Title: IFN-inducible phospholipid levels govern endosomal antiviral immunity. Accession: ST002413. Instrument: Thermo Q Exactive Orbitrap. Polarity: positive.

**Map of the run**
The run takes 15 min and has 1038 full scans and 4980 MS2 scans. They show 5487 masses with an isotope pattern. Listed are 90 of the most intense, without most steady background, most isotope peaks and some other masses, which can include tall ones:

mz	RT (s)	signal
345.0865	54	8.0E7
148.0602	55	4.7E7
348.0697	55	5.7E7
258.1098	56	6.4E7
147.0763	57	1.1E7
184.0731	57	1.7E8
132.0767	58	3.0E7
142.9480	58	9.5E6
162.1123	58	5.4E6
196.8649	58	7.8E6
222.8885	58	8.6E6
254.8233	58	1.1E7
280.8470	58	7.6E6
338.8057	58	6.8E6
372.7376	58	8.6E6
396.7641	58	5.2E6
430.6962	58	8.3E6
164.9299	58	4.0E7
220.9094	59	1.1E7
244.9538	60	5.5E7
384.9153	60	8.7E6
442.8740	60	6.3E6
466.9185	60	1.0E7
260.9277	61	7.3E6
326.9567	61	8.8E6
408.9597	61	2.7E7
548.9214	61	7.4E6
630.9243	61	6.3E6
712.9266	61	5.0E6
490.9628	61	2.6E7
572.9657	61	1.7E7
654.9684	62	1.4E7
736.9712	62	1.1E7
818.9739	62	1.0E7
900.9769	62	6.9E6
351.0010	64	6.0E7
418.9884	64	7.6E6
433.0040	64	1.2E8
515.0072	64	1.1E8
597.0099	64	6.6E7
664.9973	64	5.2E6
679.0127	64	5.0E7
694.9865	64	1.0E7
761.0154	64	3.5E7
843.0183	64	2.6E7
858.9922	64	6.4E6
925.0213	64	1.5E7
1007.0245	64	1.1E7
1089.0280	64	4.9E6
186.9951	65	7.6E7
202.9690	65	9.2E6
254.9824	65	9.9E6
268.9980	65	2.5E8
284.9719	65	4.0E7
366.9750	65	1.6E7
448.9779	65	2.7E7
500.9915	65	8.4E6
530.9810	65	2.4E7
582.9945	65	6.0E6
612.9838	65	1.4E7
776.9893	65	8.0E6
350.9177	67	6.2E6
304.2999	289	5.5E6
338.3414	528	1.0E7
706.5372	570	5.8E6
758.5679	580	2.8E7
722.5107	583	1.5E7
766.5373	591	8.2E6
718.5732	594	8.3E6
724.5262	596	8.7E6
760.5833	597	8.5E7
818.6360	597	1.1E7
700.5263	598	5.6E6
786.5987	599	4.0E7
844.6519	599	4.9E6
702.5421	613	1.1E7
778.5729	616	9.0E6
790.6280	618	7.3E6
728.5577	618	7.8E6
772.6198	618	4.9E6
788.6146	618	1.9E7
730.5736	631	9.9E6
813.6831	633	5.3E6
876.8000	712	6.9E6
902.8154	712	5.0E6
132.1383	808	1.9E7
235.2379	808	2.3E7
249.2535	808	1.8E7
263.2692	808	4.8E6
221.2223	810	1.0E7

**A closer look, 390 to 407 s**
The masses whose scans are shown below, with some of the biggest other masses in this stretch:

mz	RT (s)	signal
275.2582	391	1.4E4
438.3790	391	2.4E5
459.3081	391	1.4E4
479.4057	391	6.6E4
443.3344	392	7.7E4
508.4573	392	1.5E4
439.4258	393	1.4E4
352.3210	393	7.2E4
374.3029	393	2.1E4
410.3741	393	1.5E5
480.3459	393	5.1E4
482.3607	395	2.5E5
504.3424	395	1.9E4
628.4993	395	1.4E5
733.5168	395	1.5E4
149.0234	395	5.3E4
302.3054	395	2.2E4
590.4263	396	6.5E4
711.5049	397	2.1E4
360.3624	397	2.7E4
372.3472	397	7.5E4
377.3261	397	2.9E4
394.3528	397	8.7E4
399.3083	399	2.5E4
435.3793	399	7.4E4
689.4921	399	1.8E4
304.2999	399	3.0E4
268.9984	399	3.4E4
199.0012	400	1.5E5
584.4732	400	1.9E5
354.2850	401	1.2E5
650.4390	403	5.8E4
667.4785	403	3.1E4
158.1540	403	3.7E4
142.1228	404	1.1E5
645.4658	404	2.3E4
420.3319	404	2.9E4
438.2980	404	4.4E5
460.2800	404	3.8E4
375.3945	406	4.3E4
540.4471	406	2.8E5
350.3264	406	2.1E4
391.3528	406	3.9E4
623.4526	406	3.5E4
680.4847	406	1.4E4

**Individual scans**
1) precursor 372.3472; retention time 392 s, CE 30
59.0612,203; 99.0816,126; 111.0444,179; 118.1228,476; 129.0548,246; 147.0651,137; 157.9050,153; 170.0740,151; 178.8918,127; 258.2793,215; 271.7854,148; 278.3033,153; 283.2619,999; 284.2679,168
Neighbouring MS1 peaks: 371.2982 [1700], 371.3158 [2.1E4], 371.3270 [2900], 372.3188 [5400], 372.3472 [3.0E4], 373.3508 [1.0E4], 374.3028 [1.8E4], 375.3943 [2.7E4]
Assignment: Best ion formula, uncertain: C22H46NO3+. This scan alone may not settle the call.

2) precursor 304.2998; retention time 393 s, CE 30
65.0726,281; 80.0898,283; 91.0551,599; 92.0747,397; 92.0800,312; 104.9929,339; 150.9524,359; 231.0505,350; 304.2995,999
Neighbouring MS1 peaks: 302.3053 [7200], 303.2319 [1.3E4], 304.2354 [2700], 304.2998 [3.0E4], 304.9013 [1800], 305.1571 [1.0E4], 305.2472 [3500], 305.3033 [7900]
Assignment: Composition C21H38N+; not identified further. This scan alone may not settle the call. Much of the strong signal is not assigned to this ion.

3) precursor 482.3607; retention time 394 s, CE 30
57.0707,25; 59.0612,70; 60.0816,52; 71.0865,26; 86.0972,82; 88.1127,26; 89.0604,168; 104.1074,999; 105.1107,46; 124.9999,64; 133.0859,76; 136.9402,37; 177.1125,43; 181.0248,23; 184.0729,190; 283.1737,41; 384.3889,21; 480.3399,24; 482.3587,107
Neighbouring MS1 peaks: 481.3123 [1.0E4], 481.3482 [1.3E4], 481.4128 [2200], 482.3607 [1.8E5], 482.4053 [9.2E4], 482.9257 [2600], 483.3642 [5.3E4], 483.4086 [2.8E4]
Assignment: Tentatively the lipid LPC O-16:0 (C24H52NO6P, [M+H]+). Confidence 0.68.
Peak formulas, by exact mass: 482.3587: C24H53NO6P+ precursor; 124.9999: C2H6O4P+; 104.1074: C5H14NO+; 86.0972: C5H12N+; 60.0816: C3H10N+

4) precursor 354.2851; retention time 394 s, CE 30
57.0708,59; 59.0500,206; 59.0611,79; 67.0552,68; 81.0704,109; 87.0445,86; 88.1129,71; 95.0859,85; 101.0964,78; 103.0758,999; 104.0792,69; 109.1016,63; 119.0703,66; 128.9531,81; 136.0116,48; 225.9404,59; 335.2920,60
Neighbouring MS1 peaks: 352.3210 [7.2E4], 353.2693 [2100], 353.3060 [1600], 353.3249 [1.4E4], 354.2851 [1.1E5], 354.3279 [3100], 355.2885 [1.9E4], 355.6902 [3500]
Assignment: C17H40NO6+; most likely C17H36O6 as [M+NH4]+. No structure assigned. This scan alone may not settle the call. Confidence 0.88.
Peak formulas, by exact mass: 119.0703: C5H11O3+; 109.1016: C8H13+; 103.0758: C5H11O2+; 101.0964: C6H13O+; 95.0859: C7H11+; 87.0445: C4H7O2+; 81.0704: C6H9+; 67.0552: C5H7+; 59.0500: C3H7O+; 57.0708: C4H9+
Structure candidates for C17H36O6 [M+NH4]+, most likely first: CCCCOCCOCCOCOCCOCCOCCCC 0.38; none of these 0.62

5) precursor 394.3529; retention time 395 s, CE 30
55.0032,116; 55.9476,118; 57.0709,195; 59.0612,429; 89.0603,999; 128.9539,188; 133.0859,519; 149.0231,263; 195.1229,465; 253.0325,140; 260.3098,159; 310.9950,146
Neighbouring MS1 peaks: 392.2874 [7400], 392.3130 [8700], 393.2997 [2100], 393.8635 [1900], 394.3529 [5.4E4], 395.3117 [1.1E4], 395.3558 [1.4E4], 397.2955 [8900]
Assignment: Best ion formula, uncertain: C21H48NO5+. The call may need more than this one scan. Confidence 0.59.
Peak formulas, by exact mass: 195.1229: C8H19O5+; 57.0709: C4H9+

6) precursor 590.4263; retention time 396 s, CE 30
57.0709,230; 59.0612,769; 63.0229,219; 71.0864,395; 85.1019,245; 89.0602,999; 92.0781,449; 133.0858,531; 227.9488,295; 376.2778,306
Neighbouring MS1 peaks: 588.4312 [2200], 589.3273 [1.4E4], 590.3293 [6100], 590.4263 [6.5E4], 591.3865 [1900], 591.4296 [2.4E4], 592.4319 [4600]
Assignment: Best ion formula, uncertain: C31H60NO9+. Confidence 0.63.
Peak formulas, by exact mass: 85.1019: C6H13+; 71.0864: C5H11+; 63.0229: C5H3+; 57.0709: C4H9+
Structure candidates for C31H56O9 [M+NH4]+, most likely first: CCCCCCCCCc1ccc(OCCOCCOCCOCCOCCOCCOCCOCCO)cc1 0.29; none of these 0.71

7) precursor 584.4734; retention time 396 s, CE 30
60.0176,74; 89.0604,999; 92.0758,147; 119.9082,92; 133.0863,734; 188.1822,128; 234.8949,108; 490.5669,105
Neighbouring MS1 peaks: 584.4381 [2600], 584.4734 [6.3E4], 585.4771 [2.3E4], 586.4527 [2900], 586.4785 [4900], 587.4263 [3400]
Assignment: [M+NH4]+ of C30H62O9; a weak lead is CCCCCCCCCCCCCCOCCOCCOCCOCCOCCOCCOCCOCCO or something close to it. This scan alone may not settle the call. Confidence 0.55.
Peak formulas, by exact mass: 133.0863: C6H13O3+; 89.0604: C4H9O2+

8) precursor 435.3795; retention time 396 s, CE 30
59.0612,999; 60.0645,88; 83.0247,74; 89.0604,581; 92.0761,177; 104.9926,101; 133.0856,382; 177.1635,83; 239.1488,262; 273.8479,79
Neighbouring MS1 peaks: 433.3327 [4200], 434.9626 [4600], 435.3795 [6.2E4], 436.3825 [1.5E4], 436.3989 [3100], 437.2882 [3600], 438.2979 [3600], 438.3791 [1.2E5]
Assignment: Fragments with one fitting formula: 89.0604 C4H9O2+, 83.0247 C3H3N2O+. Often a marker: 89.0604 (polyethylene glycol unit); isomers are possible. No confident formula. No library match.

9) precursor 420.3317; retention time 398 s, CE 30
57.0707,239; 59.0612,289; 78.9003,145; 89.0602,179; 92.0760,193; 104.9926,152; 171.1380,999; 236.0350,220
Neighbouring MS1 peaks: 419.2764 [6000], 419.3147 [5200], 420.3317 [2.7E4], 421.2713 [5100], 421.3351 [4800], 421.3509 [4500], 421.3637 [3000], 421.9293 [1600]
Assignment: C22H46NO6+; most likely C22H42O6 as [M+NH4]+. No structure assigned. Confidence 0.90.
Peak formulas, by exact mass: 171.1380: C10H19O2+; 57.0707: C4H9+
Structure candidates for C22H42O6 [M+NH4]+, most likely first: Triethylene glycol bis(2-ethylhexanoate), CCCCC(CC)C(=O)OCCOCCOCCOC(=O)C(CC)CCCC 0.15; none of these 0.85

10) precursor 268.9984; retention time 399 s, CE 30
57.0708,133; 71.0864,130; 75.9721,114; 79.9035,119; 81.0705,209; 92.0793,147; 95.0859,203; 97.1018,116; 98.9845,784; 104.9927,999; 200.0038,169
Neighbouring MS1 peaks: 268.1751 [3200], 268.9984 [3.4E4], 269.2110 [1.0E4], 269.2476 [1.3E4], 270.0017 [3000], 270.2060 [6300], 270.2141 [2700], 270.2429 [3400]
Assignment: Likely salt cluster ion: C6H9O6Na4+. This scan alone may not settle the call. Confidence 0.95.

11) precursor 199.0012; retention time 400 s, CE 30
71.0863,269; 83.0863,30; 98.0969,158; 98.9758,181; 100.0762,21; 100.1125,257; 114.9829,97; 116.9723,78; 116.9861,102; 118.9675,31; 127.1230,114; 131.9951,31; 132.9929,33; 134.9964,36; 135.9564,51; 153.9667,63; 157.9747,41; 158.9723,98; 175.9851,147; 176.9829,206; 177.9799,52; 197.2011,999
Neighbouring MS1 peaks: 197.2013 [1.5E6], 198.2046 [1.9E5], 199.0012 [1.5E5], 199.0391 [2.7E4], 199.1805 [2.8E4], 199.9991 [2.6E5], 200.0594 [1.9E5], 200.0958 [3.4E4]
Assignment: No confident formula. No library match. The spectrum may be mixed.

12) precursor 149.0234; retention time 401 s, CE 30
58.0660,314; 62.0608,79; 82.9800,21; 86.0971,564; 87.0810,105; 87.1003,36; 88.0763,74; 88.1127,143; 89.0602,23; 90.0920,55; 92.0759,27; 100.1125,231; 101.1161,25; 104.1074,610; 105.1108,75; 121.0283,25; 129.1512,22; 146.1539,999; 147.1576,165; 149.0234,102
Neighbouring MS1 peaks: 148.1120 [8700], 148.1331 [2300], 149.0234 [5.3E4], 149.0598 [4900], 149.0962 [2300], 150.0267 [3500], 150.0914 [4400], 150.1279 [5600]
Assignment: No confident formula. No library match.

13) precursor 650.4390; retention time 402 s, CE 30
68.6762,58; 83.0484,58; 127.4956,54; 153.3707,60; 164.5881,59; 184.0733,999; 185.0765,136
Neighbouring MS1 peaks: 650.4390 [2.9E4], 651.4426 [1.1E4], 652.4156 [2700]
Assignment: Tentatively the lipid PC 25:1;O (C33H64NO9P, [M+H]+). Confidence 0.68.
Peak formulas, by exact mass: 184.0733: C5H15NO4P+

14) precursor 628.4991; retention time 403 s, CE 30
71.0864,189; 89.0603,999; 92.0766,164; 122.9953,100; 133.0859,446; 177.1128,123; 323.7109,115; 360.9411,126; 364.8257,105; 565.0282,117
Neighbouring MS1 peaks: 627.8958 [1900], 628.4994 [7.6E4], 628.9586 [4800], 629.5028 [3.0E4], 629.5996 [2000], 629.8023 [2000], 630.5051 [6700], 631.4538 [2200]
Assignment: [M+NH4]+ of C32H66O10; a weak lead is CCCCCCCCCCCCCCOCCOCCOCCOCCOCCOCCOCCOCCOCCO or something close to it. Confidence 0.61. Class: Organooxygen compounds.
Peak formulas, by exact mass: 177.1128: C8H17O4+; 133.0859: C6H13O3+; 89.0603: C4H9O2+; 71.0864: C5H11+

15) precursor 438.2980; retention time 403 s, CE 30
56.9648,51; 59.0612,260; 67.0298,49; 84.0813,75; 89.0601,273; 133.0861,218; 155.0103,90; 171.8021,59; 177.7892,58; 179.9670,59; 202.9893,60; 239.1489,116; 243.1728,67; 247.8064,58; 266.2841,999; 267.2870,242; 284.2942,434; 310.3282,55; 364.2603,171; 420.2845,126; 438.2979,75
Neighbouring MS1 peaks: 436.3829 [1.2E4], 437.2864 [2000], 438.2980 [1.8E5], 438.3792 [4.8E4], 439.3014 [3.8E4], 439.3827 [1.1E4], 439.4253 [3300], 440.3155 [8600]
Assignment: Composition C21H45NO6P+; not identified further. This scan alone may not settle the call.

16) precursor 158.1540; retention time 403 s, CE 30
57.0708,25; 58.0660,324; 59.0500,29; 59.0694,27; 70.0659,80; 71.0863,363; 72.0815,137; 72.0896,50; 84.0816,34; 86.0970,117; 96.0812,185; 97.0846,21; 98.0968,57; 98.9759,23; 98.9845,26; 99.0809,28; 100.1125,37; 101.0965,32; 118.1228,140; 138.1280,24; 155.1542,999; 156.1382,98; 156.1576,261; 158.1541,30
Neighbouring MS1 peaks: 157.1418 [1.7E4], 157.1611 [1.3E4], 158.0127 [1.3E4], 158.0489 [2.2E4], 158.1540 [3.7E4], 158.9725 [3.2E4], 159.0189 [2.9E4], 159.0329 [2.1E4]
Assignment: C9H20NO+; most likely C9H19NO as [M+H]+. No structure assigned. Confidence 0.76. The spectrum may be mixed.
Peak formulas, by exact mass: 158.1541: C9H20NO+ precursor; 118.1228: C6H16NO+ (C3H4 lost); 98.0968: C6H12N+ (C3H8O lost); 96.0812: C6H10N+; 86.0970: C5H12N+ (C4H8O lost); 72.0815: C4H10N+ (C5H10O lost); 71.0863: C5H11+ (C4H9NO lost); 70.0659: C4H8N+ (C5H12O lost); 58.0660: C3H8N+

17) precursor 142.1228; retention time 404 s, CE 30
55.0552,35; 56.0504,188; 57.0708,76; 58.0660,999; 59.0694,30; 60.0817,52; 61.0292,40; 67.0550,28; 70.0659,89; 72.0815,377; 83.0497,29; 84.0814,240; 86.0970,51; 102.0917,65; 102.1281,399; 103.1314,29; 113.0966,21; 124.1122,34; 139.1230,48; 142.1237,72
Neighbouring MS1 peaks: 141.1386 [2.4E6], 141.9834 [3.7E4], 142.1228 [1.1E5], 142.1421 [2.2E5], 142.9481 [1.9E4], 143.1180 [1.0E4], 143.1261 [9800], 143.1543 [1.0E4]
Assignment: C8H16NO+; most likely C8H15NO as [M+H]+. No structure assigned. Confidence 0.80. The spectrum may be mixed.
Peak formulas, by exact mass: 142.1237: C8H16NO+ precursor; 102.0917: C5H12NO+ (C3H4 lost); 86.0970: C5H12N+ (C3H4O lost); 84.0814: C5H10N+ (C3H6O lost); 72.0815: C4H10N+ (C4H6O lost); 70.0659: C4H8N+ (C4H8O lost); 60.0817: C3H10N+ (C5H6O lost); 58.0660: C3H8N+ (C5H8O lost); 57.0708: C4H9+ (C4H7NO lost); 56.0504: C3H6N+ (C5H10O lost)

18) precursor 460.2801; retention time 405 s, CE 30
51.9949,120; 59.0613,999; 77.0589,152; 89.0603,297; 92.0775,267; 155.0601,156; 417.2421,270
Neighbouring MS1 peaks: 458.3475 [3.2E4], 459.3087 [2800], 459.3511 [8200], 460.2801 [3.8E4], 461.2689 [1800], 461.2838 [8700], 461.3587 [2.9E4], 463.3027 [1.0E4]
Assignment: Best ion formula, uncertain: C21H44NNaO6P+. Another ion of the same compound would help confirm this. Much of the strong signal is not assigned to this ion.

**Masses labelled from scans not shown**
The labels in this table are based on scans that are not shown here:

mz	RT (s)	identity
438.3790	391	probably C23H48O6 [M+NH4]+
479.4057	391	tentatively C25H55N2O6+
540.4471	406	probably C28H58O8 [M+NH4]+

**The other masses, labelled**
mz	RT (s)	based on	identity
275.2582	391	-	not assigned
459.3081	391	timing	probably [M+K]+ of the molecule that gives 438.3790 (C23H48O6)
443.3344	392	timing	probably [M+Na]+ of the molecule that gives 438.3790 (C23H48O6)
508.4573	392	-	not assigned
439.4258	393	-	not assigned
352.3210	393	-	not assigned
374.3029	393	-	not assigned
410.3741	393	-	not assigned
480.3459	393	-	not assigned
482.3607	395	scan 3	tentatively LPC O-16:0, C24H52NO6P [M+H]+
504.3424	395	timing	probably [M+Na]+ of the molecule that gives 482.3607 (tentatively LPC O-16:0)
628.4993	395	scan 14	tentatively CCCCCCCCCCCCCCOCCOCCOCCOCCOCCOCCOCCOCCOCCO or an isomer, C32H66O10 [M+NH4]+, usually a lab contaminant
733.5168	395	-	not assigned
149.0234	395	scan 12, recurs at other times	not assigned (perhaps background, or a peak's tail)
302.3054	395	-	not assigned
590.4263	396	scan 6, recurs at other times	tentatively C31H60NO9+ (perhaps background, or a peak's tail)
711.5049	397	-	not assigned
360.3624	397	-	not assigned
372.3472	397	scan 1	tentatively C22H46NO3+
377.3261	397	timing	probably [M+H]+ of the molecule that gives 394.3528 (tentatively C21H44O5)
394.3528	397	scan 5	tentatively C21H48NO5+, which with 377.3261 and 399.3083 fits [M+NH4]+ of C21H44O5
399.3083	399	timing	probably [M+Na]+ of the molecule that gives 394.3528 (tentatively C21H44O5)
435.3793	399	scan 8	not assigned
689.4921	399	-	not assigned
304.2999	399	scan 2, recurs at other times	probably C21H38N+ (the spectrum may be mixed) (perhaps background, or a peak's tail)
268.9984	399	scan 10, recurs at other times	probably a salt cluster ion (perhaps background, or a peak's tail)
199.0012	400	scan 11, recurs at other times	not assigned (perhaps background, or a peak's tail)
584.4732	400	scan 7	tentatively CCCCCCCCCCCCCCOCCOCCOCCOCCOCCOCCOCCOCCO or an isomer, C30H62O9 [M+NH4]+, usually a lab contaminant
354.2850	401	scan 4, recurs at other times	probably C17H36O6 [M+NH4]+ (perhaps background, or a peak's tail)
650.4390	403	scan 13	tentatively PC 25:1;O, C33H64NO9P [M+H]+
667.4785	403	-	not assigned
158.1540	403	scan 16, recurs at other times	probably C9H19NO [M+H]+ (the spectrum may be mixed) (perhaps background, or a peak's tail)
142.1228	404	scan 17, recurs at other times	probably C8H15NO [M+H]+ (the spectrum may be mixed) (perhaps background, or a peak's tail)
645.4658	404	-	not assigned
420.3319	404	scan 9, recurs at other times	probably C22H42O6 [M+NH4]+ (perhaps background, or a peak's tail)
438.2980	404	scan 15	probably C21H45NO6P+
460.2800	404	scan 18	tentatively C21H44NNaO6P+ (the spectrum may be mixed)
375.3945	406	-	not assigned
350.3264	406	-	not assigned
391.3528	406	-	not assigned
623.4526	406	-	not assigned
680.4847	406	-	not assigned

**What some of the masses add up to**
- At 391 s, 3 masses probably come from one molecule, C23H48O6: 438.3790 [M+NH4]+, 443.3344 [M+Na]+ and 459.3081 [M+K]+.
- At 395 s, 2 masses probably come from one molecule, tentatively LPC O-16:0 (C24H52NO6P): 482.3607 [M+H]+ and 504.3424 [M+Na]+.
- At 397 s, 3 masses probably come from one molecule, C21H44O5: 394.3528 [M+NH4]+, 377.3261 [M+H]+ and 399.3083 [M+Na]+.